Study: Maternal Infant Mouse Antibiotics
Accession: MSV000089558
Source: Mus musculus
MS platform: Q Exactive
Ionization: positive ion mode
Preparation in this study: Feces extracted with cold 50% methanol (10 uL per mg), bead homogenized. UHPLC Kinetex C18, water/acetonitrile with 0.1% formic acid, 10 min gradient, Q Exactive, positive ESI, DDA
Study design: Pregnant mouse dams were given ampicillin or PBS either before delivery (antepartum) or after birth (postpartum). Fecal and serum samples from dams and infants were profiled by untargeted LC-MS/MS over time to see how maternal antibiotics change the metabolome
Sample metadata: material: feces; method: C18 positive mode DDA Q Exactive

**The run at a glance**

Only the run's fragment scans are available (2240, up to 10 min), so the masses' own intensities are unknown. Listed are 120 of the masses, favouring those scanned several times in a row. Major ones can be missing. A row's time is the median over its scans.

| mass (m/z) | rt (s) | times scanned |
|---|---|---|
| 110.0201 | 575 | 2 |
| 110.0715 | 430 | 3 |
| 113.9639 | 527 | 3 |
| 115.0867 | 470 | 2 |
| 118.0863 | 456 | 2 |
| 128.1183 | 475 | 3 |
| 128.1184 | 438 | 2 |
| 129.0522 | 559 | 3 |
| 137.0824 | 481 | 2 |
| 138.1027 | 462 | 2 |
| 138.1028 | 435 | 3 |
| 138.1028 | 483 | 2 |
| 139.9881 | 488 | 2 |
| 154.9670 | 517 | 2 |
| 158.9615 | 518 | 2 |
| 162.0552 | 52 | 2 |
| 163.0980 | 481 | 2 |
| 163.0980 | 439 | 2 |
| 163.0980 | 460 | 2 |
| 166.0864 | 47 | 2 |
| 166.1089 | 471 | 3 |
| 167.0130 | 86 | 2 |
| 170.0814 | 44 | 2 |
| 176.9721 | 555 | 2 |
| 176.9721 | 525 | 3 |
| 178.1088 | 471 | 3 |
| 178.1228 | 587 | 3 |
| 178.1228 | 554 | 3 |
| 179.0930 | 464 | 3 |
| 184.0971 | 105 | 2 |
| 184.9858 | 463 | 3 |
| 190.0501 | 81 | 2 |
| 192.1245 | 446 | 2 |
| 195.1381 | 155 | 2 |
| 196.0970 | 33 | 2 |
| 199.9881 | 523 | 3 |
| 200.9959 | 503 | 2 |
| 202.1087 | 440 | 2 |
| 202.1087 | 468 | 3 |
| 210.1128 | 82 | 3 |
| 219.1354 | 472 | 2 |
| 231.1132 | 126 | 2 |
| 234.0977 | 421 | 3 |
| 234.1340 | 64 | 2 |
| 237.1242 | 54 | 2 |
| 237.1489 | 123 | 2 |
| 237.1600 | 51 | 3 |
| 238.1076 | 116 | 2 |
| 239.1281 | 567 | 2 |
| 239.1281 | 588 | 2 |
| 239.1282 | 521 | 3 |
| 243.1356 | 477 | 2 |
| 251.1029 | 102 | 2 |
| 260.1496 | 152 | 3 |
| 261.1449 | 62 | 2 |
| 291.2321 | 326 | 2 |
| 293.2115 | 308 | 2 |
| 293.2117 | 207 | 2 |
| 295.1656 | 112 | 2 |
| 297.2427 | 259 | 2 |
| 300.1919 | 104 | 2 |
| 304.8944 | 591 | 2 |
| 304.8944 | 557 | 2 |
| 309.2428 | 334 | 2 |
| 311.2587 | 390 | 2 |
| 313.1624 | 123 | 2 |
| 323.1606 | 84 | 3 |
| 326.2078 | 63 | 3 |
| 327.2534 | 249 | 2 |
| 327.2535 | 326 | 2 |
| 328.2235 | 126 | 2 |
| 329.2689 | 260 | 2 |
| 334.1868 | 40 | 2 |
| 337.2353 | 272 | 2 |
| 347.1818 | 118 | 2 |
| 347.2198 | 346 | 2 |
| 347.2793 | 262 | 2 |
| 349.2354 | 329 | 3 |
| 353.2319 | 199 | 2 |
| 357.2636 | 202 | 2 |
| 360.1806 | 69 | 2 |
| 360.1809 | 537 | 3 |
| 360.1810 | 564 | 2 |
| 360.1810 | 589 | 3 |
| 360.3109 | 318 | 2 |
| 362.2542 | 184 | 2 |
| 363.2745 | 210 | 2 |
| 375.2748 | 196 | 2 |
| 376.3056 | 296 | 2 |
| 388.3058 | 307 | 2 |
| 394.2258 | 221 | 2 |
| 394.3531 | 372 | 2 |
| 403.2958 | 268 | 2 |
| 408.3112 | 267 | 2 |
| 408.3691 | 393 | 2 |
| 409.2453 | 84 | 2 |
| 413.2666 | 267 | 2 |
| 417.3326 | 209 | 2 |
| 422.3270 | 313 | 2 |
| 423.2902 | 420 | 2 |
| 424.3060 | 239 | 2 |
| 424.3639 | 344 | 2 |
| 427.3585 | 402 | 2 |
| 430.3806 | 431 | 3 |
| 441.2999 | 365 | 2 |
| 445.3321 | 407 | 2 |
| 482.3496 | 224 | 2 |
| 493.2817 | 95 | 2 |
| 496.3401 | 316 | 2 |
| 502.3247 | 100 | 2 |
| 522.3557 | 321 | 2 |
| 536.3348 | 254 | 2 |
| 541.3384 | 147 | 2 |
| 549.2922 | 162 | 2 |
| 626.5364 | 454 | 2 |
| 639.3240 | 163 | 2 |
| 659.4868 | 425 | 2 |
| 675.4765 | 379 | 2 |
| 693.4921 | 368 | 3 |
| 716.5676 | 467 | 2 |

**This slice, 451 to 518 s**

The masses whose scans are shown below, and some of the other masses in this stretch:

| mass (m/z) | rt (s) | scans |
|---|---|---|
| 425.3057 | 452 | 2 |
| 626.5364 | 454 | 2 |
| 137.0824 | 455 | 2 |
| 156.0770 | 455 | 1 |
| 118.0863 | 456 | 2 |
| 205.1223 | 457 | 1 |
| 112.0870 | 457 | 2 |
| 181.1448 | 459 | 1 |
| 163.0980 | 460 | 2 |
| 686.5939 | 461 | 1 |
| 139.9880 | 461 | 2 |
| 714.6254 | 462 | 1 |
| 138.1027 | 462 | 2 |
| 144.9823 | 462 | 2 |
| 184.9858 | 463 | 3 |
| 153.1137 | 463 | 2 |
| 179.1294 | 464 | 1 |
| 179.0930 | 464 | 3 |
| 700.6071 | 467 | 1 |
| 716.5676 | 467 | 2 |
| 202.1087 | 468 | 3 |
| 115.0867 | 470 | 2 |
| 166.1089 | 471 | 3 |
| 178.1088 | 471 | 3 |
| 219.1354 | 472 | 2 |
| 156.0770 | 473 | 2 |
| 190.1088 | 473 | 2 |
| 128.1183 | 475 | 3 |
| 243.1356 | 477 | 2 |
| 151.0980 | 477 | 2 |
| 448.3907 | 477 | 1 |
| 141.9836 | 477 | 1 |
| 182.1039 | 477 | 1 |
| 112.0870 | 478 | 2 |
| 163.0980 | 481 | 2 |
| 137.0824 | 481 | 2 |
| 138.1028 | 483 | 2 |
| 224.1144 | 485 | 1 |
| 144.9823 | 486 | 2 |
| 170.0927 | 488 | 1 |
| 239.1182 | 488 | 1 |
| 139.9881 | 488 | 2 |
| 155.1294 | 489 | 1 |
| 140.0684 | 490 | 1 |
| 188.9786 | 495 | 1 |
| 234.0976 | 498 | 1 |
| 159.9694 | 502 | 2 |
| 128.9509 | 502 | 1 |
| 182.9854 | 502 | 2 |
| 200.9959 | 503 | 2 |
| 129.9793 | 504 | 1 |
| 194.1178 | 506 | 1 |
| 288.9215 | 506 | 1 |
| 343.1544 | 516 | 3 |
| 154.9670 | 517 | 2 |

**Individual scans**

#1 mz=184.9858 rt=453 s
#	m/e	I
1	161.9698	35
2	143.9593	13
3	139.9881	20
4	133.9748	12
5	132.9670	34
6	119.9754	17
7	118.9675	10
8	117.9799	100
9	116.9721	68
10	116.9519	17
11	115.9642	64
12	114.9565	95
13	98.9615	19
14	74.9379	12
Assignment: Likely inorganic or metal-containing ion. (p = 0.80)

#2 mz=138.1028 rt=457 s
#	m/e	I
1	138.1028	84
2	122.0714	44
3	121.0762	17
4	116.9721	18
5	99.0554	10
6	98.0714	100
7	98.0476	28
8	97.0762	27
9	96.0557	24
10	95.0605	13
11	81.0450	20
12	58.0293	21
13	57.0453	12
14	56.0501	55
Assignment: Likely formula C7H11N3 ([M+H]+, ion C7H12N3+). (p = 0.81).
Peak assignments:
- 56.0501 C3H6N+ loss of C4H6N2
- 57.0453 C2H5N2+ loss of C5H7N
- 81.0450 C4H5N2+ loss of C3H7N
- 95.0605 C5H7N2+ loss of C2H5N
- 96.0557 C4H6N3+ loss of C3H6
- 97.0762 C5H9N2+ loss of C2H3N
- 98.0714 C4H8N3+ loss of C3H4
- 121.0762 C7H9N2+ loss of NH3
- 122.0714 C6H8N3+ loss of CH4
- 138.1028 C7H12N3+ precursor

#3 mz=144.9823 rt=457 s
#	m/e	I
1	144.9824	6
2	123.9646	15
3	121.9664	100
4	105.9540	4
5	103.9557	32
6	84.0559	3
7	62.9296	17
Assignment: Likely inorganic or metal-containing ion. (p = 0.80)

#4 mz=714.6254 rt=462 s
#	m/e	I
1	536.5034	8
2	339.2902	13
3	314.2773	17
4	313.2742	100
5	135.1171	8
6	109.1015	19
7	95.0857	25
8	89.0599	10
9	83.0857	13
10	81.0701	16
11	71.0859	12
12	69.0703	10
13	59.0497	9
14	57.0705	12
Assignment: Tentative composition C42H84NO7+. (p = 0.52).
Peak assignments:
- 57.0705 C4H9+
- 59.0497 C3H7O+
- 69.0703 C5H9+
- 71.0859 C5H11+
- 81.0701 C6H9+
- 83.0857 C6H11+
- 95.0857 C7H11+
- 109.1015 C8H13+
- 313.2742 C19H37O3+
- 339.2902 C21H39O3+
- 536.5034 C34H66NO3+ loss of C8H18O4

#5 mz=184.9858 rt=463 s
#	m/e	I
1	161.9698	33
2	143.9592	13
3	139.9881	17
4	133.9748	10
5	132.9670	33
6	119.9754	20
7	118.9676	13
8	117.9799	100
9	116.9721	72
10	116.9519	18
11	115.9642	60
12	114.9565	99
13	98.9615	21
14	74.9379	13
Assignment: Likely inorganic or metal-containing ion. (p = 0.80)

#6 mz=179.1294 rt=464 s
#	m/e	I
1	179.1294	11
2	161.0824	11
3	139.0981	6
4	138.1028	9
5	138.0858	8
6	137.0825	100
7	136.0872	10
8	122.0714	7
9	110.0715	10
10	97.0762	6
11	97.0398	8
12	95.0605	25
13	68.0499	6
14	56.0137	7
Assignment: Likely formula C9H14N4 ([M+H]+, ion C9H15N4+). (p = 0.71).
Peak assignments:
- 68.0499 C4H6N+ loss of C5H9N3
- 95.0605 C5H7N2+ loss of C4H8N2
- 97.0762 C5H9N2+ loss of C4H6N2
- 110.0715 C5H8N3+ loss of C4H7N
- 122.0714 C6H8N3+ loss of C3H7N
- 136.0872 C7H10N3+ loss of C2H5N
- 137.0825 C6H9N4+ loss of C3H6
- 138.1028 C7H12N3+ loss of C2H3N
- 139.0981 C6H11N4+ loss of C3H4
- 179.1294 C9H15N4+ precursor

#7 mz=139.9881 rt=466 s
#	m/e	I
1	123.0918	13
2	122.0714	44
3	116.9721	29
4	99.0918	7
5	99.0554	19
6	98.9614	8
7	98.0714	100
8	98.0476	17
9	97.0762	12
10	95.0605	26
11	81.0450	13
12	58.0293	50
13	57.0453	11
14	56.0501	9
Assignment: Not annotated.

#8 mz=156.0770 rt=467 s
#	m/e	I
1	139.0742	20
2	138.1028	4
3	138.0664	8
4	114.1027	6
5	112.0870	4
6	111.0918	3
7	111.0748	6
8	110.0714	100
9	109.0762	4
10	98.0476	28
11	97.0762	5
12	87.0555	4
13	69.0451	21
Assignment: Likely histidine, NC(Cc1c[nH]cn1)C(=O)O (C6H9N3O2, [M+H]+). (p = 0.78).
Peak assignments:
- 69.0451 C3H5N2+ loss of C3H5NO2
- 87.0555 C3H7N2O+ loss of C3H3NO
- 97.0762 C5H9N2+ loss of CHNO2
- 110.0714 C5H8N3+ histidine immonium
- 138.0664 C6H8N3O+ loss of H2O
- 139.0742 C6H9N3O+•
Possible structures for C6H9N3O2 [M+H]+ (probability):
- histidine, NC(Cc1c[nH]cn1)C(=O)O (0.78)
- other (0.22)

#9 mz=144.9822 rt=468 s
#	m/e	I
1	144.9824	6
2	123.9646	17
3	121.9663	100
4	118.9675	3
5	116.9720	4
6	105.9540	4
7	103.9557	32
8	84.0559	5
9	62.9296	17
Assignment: Likely inorganic or metal-containing ion. (p = 0.80)

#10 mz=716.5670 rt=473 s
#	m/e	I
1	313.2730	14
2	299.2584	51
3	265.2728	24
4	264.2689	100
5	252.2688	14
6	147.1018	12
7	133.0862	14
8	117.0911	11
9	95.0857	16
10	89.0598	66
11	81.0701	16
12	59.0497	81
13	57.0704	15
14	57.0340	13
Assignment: Likely formula C40H77NO9 ([M+H]+, ion C40H78NO9+). (p = 0.95). Class: Sphingolipids.
Peak assignments:
- 57.0340 C3H5O+
- 57.0704 C4H9+
- 59.0497 C3H7O+
- 81.0701 C6H9+
- 95.0857 C7H11+
- 117.0911 C6H13O2+
- 147.1018 C7H15O3+
- 252.2688 C17H34N+
- 264.2689 C18H34N+
- 299.2584 C18H35O3+

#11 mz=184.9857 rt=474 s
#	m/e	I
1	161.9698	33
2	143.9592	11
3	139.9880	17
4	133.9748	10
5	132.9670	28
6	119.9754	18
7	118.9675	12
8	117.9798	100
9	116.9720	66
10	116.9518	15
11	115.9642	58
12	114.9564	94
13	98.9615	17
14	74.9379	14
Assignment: Likely inorganic or metal-containing ion. A better scan would help confirm this. (p = 0.78)

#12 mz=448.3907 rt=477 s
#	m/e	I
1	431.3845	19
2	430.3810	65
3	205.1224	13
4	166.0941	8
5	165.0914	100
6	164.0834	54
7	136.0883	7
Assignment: Level 4: C27H49N3O2 | [M+H]+.
Peak assignments:
- 164.0834 C10H12O2+•
- 165.0914 C10H13O2+
- 205.1224 C13H17O2+
- 430.3810 C27H48N3O+ loss of H2O

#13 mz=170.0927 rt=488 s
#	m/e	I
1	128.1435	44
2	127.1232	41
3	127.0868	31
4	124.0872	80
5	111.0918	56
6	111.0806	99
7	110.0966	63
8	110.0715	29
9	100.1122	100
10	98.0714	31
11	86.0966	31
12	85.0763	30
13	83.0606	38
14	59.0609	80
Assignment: Likely formula C7H11N3O2 ([M+H]+, ion C7H12N3O2+). (p = 0.73).
Peak assignments:
- 59.0609 C2H7N2+ loss of C5H5NO2
- 83.0606 C4H7N2+ loss of C3H5NO2
- 85.0763 C4H9N2+ loss of C3H3NO2
- 86.0966 C5H12N+ loss of C2N2O2
- 98.0714 C4H8N3+ loss of C3H4O2
- 110.0715 C5H8N3+ loss of C2H4O2
- 111.0918 C6H11N2+ loss of CHNO2
- 124.0872 C6H10N3+ loss of CH2O2
- 127.0868 C6H11N2O+ loss of HNCO

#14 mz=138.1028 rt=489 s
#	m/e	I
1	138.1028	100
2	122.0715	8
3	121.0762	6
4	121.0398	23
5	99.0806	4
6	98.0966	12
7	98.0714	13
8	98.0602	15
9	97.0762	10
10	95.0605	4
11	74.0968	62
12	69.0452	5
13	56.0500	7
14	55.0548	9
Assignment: The ion is C7H12N3+. A better scan would help confirm this.

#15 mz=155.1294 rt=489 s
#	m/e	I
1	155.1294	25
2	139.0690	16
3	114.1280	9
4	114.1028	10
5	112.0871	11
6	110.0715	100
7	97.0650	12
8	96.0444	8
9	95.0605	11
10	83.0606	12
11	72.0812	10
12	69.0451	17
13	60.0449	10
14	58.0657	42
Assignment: The ion is C7H15N4+. (p = 0.99).
Peak assignments:
- 58.0657 C3H8N+ loss of C4H7N3
- 69.0451 C3H5N2+ loss of C4H10N2
- 72.0812 C4H10N+ loss of C3H5N3
- 83.0606 C4H7N2+ loss of C3H8N2
- 95.0605 C5H7N2+ loss of C2H8N2
- 110.0715 C5H8N3+ loss of C2H7N
- 112.0871 C5H10N3+ loss of C2H5N
- 114.1028 C5H12N3+ loss of C2H3N
- 155.1294 C7H15N4+ precursor

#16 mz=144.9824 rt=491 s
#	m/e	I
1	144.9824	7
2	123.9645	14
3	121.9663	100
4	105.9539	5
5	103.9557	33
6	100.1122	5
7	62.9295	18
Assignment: Likely inorganic or metal-containing ion. (p = 0.80)

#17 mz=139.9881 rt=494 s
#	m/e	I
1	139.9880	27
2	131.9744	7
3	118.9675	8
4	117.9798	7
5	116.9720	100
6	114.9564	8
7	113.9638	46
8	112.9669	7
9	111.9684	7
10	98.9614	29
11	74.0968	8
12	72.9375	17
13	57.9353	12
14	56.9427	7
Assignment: Likely inorganic or metal-containing ion. (p = 0.80)

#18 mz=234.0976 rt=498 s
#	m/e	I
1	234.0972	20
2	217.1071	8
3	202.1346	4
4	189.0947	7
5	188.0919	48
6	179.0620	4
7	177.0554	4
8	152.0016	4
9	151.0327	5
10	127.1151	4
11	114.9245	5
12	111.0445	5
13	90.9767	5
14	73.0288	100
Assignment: Likely formula C9H15NO6 ([M+H]+, ion C9H16NO6+). A better scan would help confirm this. (p = 0.81).
Peak assignments:
- 73.0288 C3H5O2+ loss of C6H11NO4
- 111.0445 C6H7O2+ loss of C3H9NO4
- 188.0919 C8H14NO4+ loss of CH2O2
- 234.0972 C9H16NO6+ precursor
Possible structures for C9H15NO6 [M+H]+ (probability):
- 2-[bis(2-formyloxyethyl)amino]ethyl formate, O=COCCN(CCOC=O)CCOC=O (0.41)
- 3-[bis(2-formyloxyethyl)amino]propanoic acid, O=COCCN(CCOC=O)CCC(=O)O (0.04)
- other (0.55)

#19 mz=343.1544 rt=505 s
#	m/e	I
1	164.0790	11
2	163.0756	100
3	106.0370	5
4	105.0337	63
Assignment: [M+H]+ of C20H22O5; best candidate, uncertain: Di(propylene glycol) dibenzoate, CC(COCC(C)OC(=O)c1ccccc1)OC(=O)c1ccccc1. (p = 0.61). Class: Benzene and substituted derivatives.
Peak assignments:
- 105.0337 C7H5O+
- 163.0756 C10H11O2+ loss of C10H12O3
Possible structures for C20H22O5 [M+H]+ (probability):
- Di(propylene glycol) dibenzoate, CC(COCC(C)OC(=O)c1ccccc1)OC(=O)c1ccccc1 (0.61)
- 2-(2-benzoyloxypropoxy)propyl benzoate, CC(COC(=O)c1ccccc1)OCC(C)OC(=O)c1ccccc1 (0.11)
- 3-(3-benzoyloxypropoxy)propyl benzoate, O=C(OCCCOCCCOC(=O)c1ccccc1)c1ccccc1 (0.10)
- 2-(1-benzoyloxypropan-2-yloxy)propyl benzoate, CC(COC(=O)c1ccccc1)OC(C)COC(=O)c1ccccc1 (0.09)
- other (0.09)

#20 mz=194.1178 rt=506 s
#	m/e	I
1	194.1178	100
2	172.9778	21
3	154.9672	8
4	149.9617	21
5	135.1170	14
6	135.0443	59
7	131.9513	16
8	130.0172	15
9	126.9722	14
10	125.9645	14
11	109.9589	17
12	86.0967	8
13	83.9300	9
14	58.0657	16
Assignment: Likely formula C11H15NO2 ([M+H]+, ion C11H16NO2+).

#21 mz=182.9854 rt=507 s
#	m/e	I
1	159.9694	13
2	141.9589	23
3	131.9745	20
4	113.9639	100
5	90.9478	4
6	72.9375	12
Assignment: Likely inorganic or metal-containing ion. (p = 0.80)

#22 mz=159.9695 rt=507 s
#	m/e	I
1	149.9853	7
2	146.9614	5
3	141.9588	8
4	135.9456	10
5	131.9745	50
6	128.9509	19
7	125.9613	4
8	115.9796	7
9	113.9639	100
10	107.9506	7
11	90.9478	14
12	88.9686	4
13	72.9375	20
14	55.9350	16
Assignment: Likely inorganic or metal-containing ion. (p = 0.80)

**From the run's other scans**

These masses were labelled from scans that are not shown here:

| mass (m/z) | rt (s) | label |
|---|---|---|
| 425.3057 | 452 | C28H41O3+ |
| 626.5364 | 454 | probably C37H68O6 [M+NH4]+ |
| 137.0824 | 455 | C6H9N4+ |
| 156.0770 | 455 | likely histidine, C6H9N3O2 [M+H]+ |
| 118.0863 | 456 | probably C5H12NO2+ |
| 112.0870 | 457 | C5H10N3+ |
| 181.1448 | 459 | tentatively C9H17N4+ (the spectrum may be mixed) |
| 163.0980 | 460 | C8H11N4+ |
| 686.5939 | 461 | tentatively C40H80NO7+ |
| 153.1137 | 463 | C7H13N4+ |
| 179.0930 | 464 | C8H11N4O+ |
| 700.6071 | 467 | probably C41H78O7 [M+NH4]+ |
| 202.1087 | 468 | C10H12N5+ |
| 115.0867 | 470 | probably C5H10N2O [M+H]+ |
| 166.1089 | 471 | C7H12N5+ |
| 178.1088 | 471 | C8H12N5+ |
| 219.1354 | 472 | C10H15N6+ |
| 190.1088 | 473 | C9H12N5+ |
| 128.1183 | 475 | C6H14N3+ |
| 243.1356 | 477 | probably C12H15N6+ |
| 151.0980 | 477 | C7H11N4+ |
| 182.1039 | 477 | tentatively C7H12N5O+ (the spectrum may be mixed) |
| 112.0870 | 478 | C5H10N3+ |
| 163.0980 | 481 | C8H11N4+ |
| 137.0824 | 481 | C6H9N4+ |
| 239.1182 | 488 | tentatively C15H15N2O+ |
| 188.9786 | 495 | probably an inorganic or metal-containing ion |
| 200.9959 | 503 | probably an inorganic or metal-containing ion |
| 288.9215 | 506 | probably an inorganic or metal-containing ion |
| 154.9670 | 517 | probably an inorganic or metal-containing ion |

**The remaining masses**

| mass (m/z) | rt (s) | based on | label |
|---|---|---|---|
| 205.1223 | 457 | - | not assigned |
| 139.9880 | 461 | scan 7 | not assigned |
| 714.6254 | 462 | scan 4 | tentatively C42H84NO7+ |
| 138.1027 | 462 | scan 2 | probably C7H11N3 [M+H]+ |
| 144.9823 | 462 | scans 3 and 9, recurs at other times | probably an inorganic or metal-containing ion (perhaps background, or a peak's tail) |
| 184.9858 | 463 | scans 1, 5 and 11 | probably an inorganic or metal-containing ion |
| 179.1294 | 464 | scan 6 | probably C9H14N4 [M+H]+ |
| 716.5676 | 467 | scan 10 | probably C40H77NO9 [M+H]+ |
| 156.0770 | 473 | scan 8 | likely histidine, C6H9N3O2 [M+H]+ |
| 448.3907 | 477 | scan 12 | probably C27H49N3O2 [M+H]+ |
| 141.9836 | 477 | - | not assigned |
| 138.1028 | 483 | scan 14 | probably C7H12N3+ |
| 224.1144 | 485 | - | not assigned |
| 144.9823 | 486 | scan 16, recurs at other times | probably an inorganic or metal-containing ion (perhaps background, or a peak's tail) |
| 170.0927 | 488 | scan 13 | probably C7H11N3O2 [M+H]+ |
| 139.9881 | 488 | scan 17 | probably an inorganic or metal-containing ion |
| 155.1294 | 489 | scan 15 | C7H15N4+ |
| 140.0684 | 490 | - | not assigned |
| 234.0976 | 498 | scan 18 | probably C9H15NO6 [M+H]+ |
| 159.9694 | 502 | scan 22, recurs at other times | probably an inorganic or metal-containing ion (perhaps background, or a peak's tail) |
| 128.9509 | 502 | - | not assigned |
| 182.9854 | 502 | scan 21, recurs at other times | probably an inorganic or metal-containing ion (perhaps background, or a peak's tail) |
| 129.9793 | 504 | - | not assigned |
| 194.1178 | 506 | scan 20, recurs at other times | probably C11H15NO2 [M+H]+ (perhaps background, or a peak's tail) |
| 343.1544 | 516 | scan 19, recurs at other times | tentatively Di(propylene glycol) dibenzoate, C20H22O5 [M+H]+, usually a lab contaminant (perhaps background, or a peak's tail) |